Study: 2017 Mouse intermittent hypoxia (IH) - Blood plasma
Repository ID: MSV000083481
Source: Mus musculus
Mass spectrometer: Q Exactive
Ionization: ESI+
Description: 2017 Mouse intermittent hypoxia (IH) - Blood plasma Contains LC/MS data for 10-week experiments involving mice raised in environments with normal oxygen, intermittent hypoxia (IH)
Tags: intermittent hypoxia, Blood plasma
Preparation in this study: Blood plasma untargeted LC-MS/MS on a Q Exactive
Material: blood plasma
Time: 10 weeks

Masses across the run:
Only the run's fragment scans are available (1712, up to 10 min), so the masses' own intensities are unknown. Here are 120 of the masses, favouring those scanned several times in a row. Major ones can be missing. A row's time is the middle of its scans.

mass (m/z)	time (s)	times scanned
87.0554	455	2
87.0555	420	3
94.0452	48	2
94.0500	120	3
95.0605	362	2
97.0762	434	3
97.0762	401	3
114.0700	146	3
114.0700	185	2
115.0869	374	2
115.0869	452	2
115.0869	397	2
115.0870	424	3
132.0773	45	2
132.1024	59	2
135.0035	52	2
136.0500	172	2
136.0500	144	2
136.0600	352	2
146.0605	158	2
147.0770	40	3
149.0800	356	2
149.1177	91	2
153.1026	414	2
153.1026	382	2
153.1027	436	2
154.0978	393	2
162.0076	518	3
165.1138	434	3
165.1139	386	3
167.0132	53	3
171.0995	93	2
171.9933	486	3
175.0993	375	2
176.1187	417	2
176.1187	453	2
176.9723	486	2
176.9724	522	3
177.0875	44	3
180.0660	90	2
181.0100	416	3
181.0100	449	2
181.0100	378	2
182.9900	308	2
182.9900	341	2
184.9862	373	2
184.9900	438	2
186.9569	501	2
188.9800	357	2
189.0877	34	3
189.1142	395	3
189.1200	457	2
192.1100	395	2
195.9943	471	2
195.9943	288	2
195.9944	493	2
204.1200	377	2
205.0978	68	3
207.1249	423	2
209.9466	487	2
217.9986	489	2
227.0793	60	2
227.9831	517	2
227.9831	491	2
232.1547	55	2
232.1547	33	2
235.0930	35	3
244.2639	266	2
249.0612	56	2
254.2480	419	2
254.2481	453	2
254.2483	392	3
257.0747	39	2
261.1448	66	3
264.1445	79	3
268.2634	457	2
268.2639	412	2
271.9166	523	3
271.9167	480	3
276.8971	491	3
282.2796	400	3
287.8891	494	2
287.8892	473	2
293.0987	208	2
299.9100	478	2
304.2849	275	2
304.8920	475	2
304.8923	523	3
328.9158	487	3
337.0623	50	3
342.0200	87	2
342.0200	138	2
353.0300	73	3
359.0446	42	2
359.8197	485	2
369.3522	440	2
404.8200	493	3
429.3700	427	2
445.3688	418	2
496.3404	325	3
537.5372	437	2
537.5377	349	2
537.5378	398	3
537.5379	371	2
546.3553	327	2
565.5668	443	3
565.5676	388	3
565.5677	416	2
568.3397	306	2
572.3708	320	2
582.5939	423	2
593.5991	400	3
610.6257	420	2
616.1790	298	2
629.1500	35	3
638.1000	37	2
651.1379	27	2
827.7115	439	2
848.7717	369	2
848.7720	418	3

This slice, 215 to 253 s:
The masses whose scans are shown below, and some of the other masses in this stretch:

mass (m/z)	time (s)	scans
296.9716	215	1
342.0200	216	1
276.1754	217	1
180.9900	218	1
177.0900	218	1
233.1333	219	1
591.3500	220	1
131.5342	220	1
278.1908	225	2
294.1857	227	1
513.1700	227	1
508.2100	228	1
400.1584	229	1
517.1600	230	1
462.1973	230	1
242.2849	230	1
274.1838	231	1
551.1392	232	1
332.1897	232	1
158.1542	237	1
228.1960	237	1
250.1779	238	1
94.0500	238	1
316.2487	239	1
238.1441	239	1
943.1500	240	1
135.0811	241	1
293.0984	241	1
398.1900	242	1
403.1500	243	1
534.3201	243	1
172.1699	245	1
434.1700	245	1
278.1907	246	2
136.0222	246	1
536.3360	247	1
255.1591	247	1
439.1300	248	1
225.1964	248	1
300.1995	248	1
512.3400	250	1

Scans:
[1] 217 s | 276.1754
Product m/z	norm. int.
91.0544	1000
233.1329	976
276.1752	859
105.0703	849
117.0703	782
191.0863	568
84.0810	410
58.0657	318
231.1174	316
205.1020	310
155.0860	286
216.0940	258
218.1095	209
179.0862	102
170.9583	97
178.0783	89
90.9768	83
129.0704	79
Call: Ion C20H22N+, likely [M+H]+ of C20H21N; structure open.
Peak formulas, by exact mass: m/z 58.0657 C3H8N+ | m/z 84.0810 C5H10N+ | m/z 91.0544 C7H7+ | m/z 105.0703 C8H9+ | m/z 117.0703 C9H9+ | m/z 129.0704 C10H9+ | m/z 155.0860 C12H11+ | m/z 179.0862 C14H11+ (loss of C6H11N) | m/z 191.0863 C15H11+ (loss of C5H11N) | m/z 205.1020 C16H13+ (loss of C4H9N) | m/z 216.0940 C17H12+• | m/z 218.1095 C17H14+• | m/z 231.1174 C18H15+ (loss of C2H7N) | m/z 233.1329 C18H17+ (loss of C2H5N) | m/z 276.1752 C20H22N+ (precursor)

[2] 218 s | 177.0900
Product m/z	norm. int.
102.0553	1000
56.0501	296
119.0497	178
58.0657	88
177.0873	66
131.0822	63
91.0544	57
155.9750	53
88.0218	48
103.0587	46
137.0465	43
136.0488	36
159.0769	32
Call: Ion C6H13N2O4+, likely [M+H]+ of C6H12N2O4; structure open.
Possible structures for C6H12N2O4 [M+H]+ (probability): Ethylenediaminediacetic acid, O=C(O)CNCCNCC(=O)O 23% | not listed 77%
Peak formulas, by exact mass: m/z 56.0501 C3H6N+ | m/z 58.0657 C3H8N+ | m/z 102.0553 C4H8NO2+ (loss of C2H5NO2) | m/z 131.0822 C5H11N2O2+ (loss of CH2O2) | m/z 177.0873 C6H13N2O4+ (precursor)

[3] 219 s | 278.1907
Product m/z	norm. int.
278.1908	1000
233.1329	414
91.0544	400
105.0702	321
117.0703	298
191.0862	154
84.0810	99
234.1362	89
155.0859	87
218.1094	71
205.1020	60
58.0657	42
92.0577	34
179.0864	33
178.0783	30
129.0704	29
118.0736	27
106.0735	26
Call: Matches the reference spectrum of Amitriptyline. Formula C20H23N, ion [M+H]+, structure CN(C)CCC=C1c2ccccc2CCc2ccccc21.
Peak formulas, by exact mass: m/z 58.0657 C3H8N+ dimethyliminium | m/z 84.0810 C5H10N+ | m/z 91.0544 C7H7+ benzyl/tropylium | m/z 105.0702 C8H9+ | m/z 117.0703 C9H9+ | m/z 129.0704 C10H9+ | m/z 155.0859 C12H11+ | m/z 179.0864 C14H11+ (loss of C6H13N) | m/z 191.0862 C15H11+ (loss of C5H13N) | m/z 205.1020 C16H13+ (loss of C4H11N) | m/z 218.1094 C17H14+• | m/z 233.1329 C18H17+ (loss of C2H7N) | m/z 278.1908 C20H24N+ (precursor)

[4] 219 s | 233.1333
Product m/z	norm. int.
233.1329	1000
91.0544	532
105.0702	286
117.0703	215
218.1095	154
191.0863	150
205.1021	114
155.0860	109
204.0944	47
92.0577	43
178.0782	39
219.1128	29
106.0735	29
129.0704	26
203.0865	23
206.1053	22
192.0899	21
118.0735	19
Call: The ion is C18H17+.
Peak formulas, by exact mass: m/z 91.0544 C7H7+ | m/z 105.0702 C8H9+ | m/z 117.0703 C9H9+ | m/z 129.0704 C10H9+ | m/z 155.0860 C12H11+ (loss of C6H6) | m/z 191.0863 C15H11+ (loss of C3H6) | m/z 203.0865 C16H11+ (loss of C2H6) | m/z 205.1021 C16H13+ (loss of C2H4) | m/z 218.1095 C17H14+• | m/z 233.1329 C18H17+ (precursor)

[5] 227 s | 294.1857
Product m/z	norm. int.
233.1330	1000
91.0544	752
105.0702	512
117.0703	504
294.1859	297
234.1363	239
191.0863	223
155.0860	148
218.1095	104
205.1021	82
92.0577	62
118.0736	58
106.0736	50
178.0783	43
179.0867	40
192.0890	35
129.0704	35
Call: The ion is C20H24NO+.
Peak formulas, by exact mass: m/z 91.0544 C7H7+ | m/z 105.0702 C8H9+ | m/z 117.0703 C9H9+ | m/z 155.0860 C12H11+ | m/z 191.0863 C15H11+ | m/z 205.1021 C16H13+ (loss of C4H11NO) | m/z 218.1095 C17H14+• | m/z 233.1330 C18H17+ (loss of C2H7NO) | m/z 294.1859 C20H24NO+ (precursor)

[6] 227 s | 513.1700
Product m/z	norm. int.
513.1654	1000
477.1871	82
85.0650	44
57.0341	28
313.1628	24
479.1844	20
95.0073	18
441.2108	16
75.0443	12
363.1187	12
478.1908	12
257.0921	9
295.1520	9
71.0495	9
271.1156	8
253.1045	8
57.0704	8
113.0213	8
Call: By mass alone: 85.0650 C5H9O+, 75.0443 C3H7O2+, 71.0495 C4H7O+, 57.0704 C4H9+, 57.0341 C3H5O+. No formula scored well. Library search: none.

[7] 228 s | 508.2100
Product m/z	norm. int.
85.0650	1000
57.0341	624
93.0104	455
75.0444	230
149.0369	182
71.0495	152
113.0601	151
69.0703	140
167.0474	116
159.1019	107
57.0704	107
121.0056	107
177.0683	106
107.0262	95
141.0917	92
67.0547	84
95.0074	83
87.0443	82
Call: By mass alone: 159.1019 C8H15O3+, 141.0917 C8H13O2+, 113.0601 C6H9O2+, 87.0443 C4H7O2+, 85.0650 C5H9O+, 75.0444 C3H7O2+, 71.0495 C4H7O+, 69.0703 C5H9+, 67.0547 C5H7+, 57.0704 C4H9+, 57.0341 C3H5O+. Formula candidates: C25H35NO8P+ 0.22. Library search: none.

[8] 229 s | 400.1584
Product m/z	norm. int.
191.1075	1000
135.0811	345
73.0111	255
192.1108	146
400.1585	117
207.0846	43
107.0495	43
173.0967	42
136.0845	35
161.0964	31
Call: Ion formula probably C22H26NO4S+.
Peak formulas, by exact mass: m/z 73.0111 C3H5S+ | m/z 107.0495 C7H7O+ | m/z 135.0811 C9H11O+ | m/z 173.0967 C12H13O+ | m/z 191.1075 C12H15O2+ | m/z 207.0846 C12H15OS+ | m/z 400.1585 C22H26NO4S+ (precursor)

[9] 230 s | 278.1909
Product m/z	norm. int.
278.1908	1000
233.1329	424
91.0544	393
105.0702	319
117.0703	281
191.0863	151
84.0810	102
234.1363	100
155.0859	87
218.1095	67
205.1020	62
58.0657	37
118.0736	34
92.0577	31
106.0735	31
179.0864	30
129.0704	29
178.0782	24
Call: Amitriptyline, C20H23N, [M+H]+, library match (level 2). SMILES CN(C)CCC=C1c2ccccc2CCc2ccccc21.
Peak formulas, by exact mass: m/z 58.0657 C3H8N+ dimethyliminium | m/z 84.0810 C5H10N+ | m/z 91.0544 C7H7+ benzyl/tropylium | m/z 105.0702 C8H9+ | m/z 117.0703 C9H9+ | m/z 129.0704 C10H9+ | m/z 155.0859 C12H11+ | m/z 179.0864 C14H11+ (loss of C6H13N) | m/z 191.0863 C15H11+ (loss of C5H13N) | m/z 205.1020 C16H13+ (loss of C4H11N) | m/z 218.1095 C17H14+• | m/z 233.1329 C18H17+ (loss of C2H7N) | m/z 278.1908 C20H24N+ (precursor)

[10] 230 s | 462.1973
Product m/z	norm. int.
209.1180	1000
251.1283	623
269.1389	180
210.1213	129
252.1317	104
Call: Ion C20H32NO11+, likely [M+NH4]+ of C20H28O11; structure open.
Peak formulas, by exact mass: m/z 209.1180 C12H17O3+ | m/z 251.1283 C14H19O4+ | m/z 269.1389 C14H21O5+

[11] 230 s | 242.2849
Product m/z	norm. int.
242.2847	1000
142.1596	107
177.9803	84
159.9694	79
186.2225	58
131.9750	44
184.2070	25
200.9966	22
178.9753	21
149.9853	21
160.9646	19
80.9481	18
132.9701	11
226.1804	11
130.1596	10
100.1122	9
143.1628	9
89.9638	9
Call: Tentatively Tetrabutylammonium, CCCC[N+](CCCC)(CCCC)CCCC (C16H36N, [M]+).

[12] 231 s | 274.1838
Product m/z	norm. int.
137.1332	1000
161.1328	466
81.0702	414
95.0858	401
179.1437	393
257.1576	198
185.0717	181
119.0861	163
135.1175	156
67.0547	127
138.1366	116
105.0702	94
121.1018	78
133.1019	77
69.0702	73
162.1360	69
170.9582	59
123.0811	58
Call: The ion is C14H28NO2S+.
Peak formulas, by exact mass: m/z 67.0547 C5H7+ | m/z 69.0702 C5H9+ | m/z 81.0702 C6H9+ | m/z 95.0858 C7H11+ | m/z 105.0702 C8H9+ | m/z 119.0861 C9H11+ | m/z 121.1018 C9H13+ | m/z 123.0811 C8H11O+ | m/z 133.1019 C10H13+ | m/z 135.1175 C10H15+ | m/z 137.1332 C10H17+ | m/z 161.1328 C12H17+ | m/z 179.1437 C12H19O+ | m/z 257.1576 C14H25O2S+ (loss of NH3)

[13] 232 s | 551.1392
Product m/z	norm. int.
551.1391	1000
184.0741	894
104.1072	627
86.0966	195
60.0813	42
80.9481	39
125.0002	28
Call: By mass alone: 104.1072 C5H14NO+, 86.0966 C5H12N+. No formula scored well. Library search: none.

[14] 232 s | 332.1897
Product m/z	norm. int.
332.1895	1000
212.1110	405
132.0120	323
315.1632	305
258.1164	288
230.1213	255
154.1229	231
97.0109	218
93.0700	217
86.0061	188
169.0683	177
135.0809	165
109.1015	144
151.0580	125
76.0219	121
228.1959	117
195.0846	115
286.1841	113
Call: Ion C16H30NO4S+, likely [M+H]+ of C16H29NO4S; structure open. Likely class: Carboxylic acids and derivatives.
Possible structures for C16H29NO4S [M+H]+ (probability): CCCCOC(=O)CCCCCCCC1NC(C(=O)O)CS1 (in silico) 15% | not listed 85%
Peak formulas, by exact mass: m/z 76.0219 C2H6NS+ | m/z 86.0061 C3H4NS+ | m/z 93.0700 C7H9+ | m/z 97.0109 C5H5S+ | m/z 109.1015 C8H13+ | m/z 132.0120 C4H6NO2S+ | m/z 135.0809 C9H11O+ | m/z 151.0580 C9H11S+ | m/z 154.1229 C9H16NO+ | m/z 169.0683 C9H13OS+ | m/z 212.1110 C11H18NOS+ | m/z 228.1959 C13H26NO2+ | m/z 230.1213 C11H20NO2S+ | m/z 258.1164 C12H20NO3S+ (loss of C4H10O) | m/z 286.1841 C15H28NO2S+ (loss of CH2O2) | m/z 315.1632 C16H27O4S+ (loss of NH3) | m/z 332.1895 C16H30NO4S+ (precursor)

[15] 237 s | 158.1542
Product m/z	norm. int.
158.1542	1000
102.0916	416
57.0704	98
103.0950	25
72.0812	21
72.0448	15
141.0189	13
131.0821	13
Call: Ion C9H20NO+, likely [M+H]+ of C9H19NO; structure open.
Peak formulas, by exact mass: m/z 57.0704 C4H9+ | m/z 72.0812 C4H10N+ (loss of C5H10O) | m/z 102.0916 C5H12NO+ (loss of C4H8) | m/z 158.1542 C9H20NO+ (precursor)

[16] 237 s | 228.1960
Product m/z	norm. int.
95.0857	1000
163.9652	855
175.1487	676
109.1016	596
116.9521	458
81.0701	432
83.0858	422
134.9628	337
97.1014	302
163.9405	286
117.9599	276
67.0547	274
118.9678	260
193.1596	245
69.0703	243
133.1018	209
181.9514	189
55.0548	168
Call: The ion is C13H26NO2+.
Peak formulas, by exact mass: m/z 55.0548 C4H7+ | m/z 67.0547 C5H7+ | m/z 69.0703 C5H9+ | m/z 81.0701 C6H9+ | m/z 83.0858 C6H11+ | m/z 95.0857 C7H11+ | m/z 97.1014 C7H13+ | m/z 109.1016 C8H13+ | m/z 133.1018 C10H13+ | m/z 175.1487 C13H19+ (loss of 2 H2O + NH3) | m/z 193.1596 C13H21O+ (loss of H2O + NH3)

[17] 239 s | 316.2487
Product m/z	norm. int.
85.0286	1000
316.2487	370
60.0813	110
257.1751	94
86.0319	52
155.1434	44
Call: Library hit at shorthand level: CAR 10:0 | C17H33NO4 | [M+H]+.
Peak formulas, by exact mass: m/z 60.0813 C3H10N+ | m/z 85.0286 C4H5O2+ | m/z 155.1434 C10H19O+ | m/z 257.1751 C14H25O4+ (loss of C3H9N) | m/z 316.2487 C17H34NO4+ (precursor)

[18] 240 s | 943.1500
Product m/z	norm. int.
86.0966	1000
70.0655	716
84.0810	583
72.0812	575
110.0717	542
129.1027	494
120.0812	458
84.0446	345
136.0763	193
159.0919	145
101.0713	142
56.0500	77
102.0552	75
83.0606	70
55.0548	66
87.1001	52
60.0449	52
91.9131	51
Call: By mass alone: 159.0919 C10H11N2+, 136.0763 C8H10NO+, 129.1027 C6H13N2O+, 120.0812 C8H10N+, 110.0717 C5H8N3+, 102.0552 C4H8NO2+, 101.0713 C4H9N2O+, 86.0966 C5H12N+, 84.0810 C5H10N+, 84.0446 C4H6NO+, 83.0606 C4H7N2+, 72.0812 C4H10N+, 70.0655 C4H8N+, 60.0449 C2H6NO+, 56.0500 C3H6N+, 55.0548 C4H7+. No formula scored well. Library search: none.

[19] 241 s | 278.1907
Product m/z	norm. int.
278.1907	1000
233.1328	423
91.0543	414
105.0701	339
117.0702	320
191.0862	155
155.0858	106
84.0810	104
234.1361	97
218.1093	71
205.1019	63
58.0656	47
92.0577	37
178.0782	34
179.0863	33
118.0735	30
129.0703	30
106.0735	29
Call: [M+H]+ of Amitriptyline (C20H23N); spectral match. CN(C)CCC=C1c2ccccc2CCc2ccccc21.
Peak formulas, by exact mass: m/z 58.0656 C3H8N+ dimethyliminium | m/z 84.0810 C5H10N+ | m/z 91.0543 C7H7+ benzyl/tropylium | m/z 105.0701 C8H9+ | m/z 117.0702 C9H9+ | m/z 129.0703 C10H9+ | m/z 155.0858 C12H11+ | m/z 179.0863 C14H11+ (loss of C6H13N) | m/z 191.0862 C15H11+ (loss of C5H13N) | m/z 205.1019 C16H13+ (loss of C4H11N) | m/z 218.1093 C17H14+• | m/z 233.1328 C18H17+ (loss of C2H7N) | m/z 278.1907 C20H24N+ (precursor)

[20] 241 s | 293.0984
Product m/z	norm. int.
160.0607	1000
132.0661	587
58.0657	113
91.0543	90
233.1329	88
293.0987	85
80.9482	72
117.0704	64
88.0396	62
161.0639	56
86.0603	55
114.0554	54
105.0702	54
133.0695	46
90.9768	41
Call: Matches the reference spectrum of EDTA. Formula C10H16N2O8, ion [M+H]+, structure O=C(O)CN(CCN(CC(=O)O)CC(=O)O)CC(=O)O.
Peak formulas, by exact mass: m/z 86.0603 C4H8NO+ | m/z 88.0396 C3H6NO2+ | m/z 114.0554 C5H8NO2+ | m/z 132.0661 C5H10NO3+ | m/z 160.0607 C6H10NO4+ | m/z 293.0987 C10H17N2O8+ (precursor)

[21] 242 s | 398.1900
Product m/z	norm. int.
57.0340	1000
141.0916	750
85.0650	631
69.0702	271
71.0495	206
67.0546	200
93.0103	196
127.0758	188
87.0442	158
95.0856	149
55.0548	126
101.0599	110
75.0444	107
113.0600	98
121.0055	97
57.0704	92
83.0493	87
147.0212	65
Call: By mass alone: 141.0916 C8H13O2+, 127.0758 C7H11O2+, 113.0600 C6H9O2+, 101.0599 C5H9O2+, 95.0856 C7H11+, 87.0442 C4H7O2+, 85.0650 C5H9O+, 83.0493 C5H7O+, 75.0444 C3H7O2+, 71.0495 C4H7O+, 69.0702 C5H9+, 67.0546 C5H7+, 57.0704 C4H9+, 57.0340 C3H5O+, 55.0548 C4H7+. Formula candidates: C24H29ClNO2+ 0.12. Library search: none.

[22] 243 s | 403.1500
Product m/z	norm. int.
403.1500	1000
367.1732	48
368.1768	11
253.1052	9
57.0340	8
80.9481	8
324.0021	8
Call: Mass differences fit HCl to 367.1732. By mass alone: 57.0340 C3H5O+. No formula scored well. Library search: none.

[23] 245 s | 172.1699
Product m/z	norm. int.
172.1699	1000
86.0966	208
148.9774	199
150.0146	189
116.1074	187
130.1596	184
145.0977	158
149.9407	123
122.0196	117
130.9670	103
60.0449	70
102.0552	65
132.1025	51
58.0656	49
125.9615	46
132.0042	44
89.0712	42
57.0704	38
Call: Ion C10H22NO+, likely [M+H]+ of C10H21NO; structure open.

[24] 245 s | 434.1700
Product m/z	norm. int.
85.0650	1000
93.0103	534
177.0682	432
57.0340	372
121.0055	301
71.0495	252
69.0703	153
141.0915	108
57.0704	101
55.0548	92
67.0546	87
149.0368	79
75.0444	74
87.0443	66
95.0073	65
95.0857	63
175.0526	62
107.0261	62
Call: By mass alone: 141.0915 C8H13O2+, 95.0857 C7H11+, 87.0443 C4H7O2+, 85.0650 C5H9O+, 75.0444 C3H7O2+, 71.0495 C4H7O+, 69.0703 C5H9+, 67.0546 C5H7+, 57.0704 C4H9+, 57.0340 C3H5O+, 55.0548 C4H7+. No formula scored well. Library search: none.

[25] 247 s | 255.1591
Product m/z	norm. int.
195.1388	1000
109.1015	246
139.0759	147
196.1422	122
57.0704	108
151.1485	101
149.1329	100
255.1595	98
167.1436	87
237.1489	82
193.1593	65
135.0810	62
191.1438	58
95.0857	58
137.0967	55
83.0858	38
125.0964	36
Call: The ion is C14H23O4+.
Peak formulas, by exact mass: m/z 57.0704 C4H9+ | m/z 95.0857 C7H11+ | m/z 109.1015 C8H13+ | m/z 135.0810 C9H11O+ | m/z 137.0967 C9H13O+ | m/z 139.0759 C8H11O2+ | m/z 149.1329 C11H17+ | m/z 151.1485 C11H19+ | m/z 167.1436 C11H19O+ (loss of C3H4O3) | m/z 191.1438 C13H19O+ (loss of CH2O2 + H2O) | m/z 193.1593 C13H21O+ (loss of CH2O3) | m/z 195.1388 C12H19O2+ (loss of C2H4O2) | m/z 237.1489 C14H21O3+ (loss of H2O) | m/z 255.1595 C14H23O4+ (precursor)

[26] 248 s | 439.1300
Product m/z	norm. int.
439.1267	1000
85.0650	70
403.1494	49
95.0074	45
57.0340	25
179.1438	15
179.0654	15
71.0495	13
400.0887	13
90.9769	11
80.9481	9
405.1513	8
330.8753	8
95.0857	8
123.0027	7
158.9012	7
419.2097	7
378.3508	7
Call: By mass alone: 95.0857 C7H11+, 85.0650 C5H9O+, 71.0495 C4H7O+, 57.0340 C3H5O+. No formula scored well. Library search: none.

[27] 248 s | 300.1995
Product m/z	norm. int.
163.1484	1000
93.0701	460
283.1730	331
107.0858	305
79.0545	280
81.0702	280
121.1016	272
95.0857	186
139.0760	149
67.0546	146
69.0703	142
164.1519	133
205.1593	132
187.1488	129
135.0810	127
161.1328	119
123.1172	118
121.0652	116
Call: The ion is C16H30NO2S+.
Peak formulas, by exact mass: m/z 67.0546 C5H7+ | m/z 69.0703 C5H9+ | m/z 79.0545 C6H7+ | m/z 81.0702 C6H9+ | m/z 93.0701 C7H9+ | m/z 95.0857 C7H11+ | m/z 107.0858 C8H11+ | m/z 121.0652 C8H9O+ | m/z 121.1016 C9H13+ | m/z 123.1172 C9H15+ | m/z 135.0810 C9H11O+ | m/z 139.0760 C8H11O2+ | m/z 161.1328 C12H17+ | m/z 163.1484 C12H19+ | m/z 187.1488 C14H19+ | m/z 205.1593 C14H21O+ | m/z 283.1730 C16H27O2S+ (loss of NH3)

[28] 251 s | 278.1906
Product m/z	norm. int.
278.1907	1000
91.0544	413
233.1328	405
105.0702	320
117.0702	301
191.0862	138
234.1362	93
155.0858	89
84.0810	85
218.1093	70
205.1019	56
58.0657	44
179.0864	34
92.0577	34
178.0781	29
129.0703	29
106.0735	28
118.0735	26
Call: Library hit: Amitriptyline; C20H23N; [M+H]+; CN(C)CCC=C1c2ccccc2CCc2ccccc21.
Peak formulas, by exact mass: m/z 58.0657 C3H8N+ dimethyliminium | m/z 84.0810 C5H10N+ | m/z 91.0544 C7H7+ benzyl/tropylium | m/z 105.0702 C8H9+ | m/z 117.0702 C9H9+ | m/z 129.0703 C10H9+ | m/z 155.0858 C12H11+ | m/z 179.0864 C14H11+ (loss of C6H13N) | m/z 191.0862 C15H11+ (loss of C5H13N) | m/z 205.1019 C16H13+ (loss of C4H11N) | m/z 218.1093 C17H14+• | m/z 233.1328 C18H17+ (loss of C2H7N) | m/z 278.1907 C20H24N+ (precursor)

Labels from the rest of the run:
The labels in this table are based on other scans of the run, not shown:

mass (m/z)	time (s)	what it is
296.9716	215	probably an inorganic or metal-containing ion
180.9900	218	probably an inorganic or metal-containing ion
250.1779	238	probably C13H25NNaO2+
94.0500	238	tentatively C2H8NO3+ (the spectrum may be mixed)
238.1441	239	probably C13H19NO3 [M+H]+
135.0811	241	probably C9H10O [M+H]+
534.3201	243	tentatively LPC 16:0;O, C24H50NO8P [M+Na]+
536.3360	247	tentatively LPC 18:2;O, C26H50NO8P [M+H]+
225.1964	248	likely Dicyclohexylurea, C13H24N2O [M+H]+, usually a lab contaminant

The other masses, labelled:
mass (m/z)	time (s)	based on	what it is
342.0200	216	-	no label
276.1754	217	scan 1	probably C20H21N [M+H]+
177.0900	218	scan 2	probably C6H12N2O4 [M+H]+
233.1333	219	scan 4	C18H17+
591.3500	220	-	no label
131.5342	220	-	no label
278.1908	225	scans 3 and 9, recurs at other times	putatively Amitriptyline, C20H23N [M+H]+ (perhaps background, or a peak's tail)
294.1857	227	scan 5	C20H24NO+
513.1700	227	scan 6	no label
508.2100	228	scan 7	no label
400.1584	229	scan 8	tentatively C22H26NO4S+
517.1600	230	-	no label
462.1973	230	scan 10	probably C20H28O11 [M+NH4]+
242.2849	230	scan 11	tentatively Tetrabutylammonium, C16H36N [M]+, usually a lab contaminant
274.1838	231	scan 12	C14H28NO2S+
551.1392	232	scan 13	no label
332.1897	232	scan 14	probably C16H29NO4S [M+H]+
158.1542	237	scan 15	probably C9H19NO [M+H]+
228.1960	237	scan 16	C13H26NO2+
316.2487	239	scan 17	putatively CAR 10:0, C17H33NO4 [M+H]+
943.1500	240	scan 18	no label
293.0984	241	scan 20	putatively EDTA, C10H16N2O8 [M+H]+, usually a lab contaminant
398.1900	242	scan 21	no label
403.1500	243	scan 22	no label
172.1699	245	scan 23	probably C10H21NO [M+H]+
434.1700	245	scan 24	no label
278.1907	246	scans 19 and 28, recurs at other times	putatively Amitriptyline, C20H23N [M+H]+ (perhaps background, or a peak's tail)
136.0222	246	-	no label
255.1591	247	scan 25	C14H23O4+
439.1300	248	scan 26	no label
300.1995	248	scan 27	C16H30NO2S+
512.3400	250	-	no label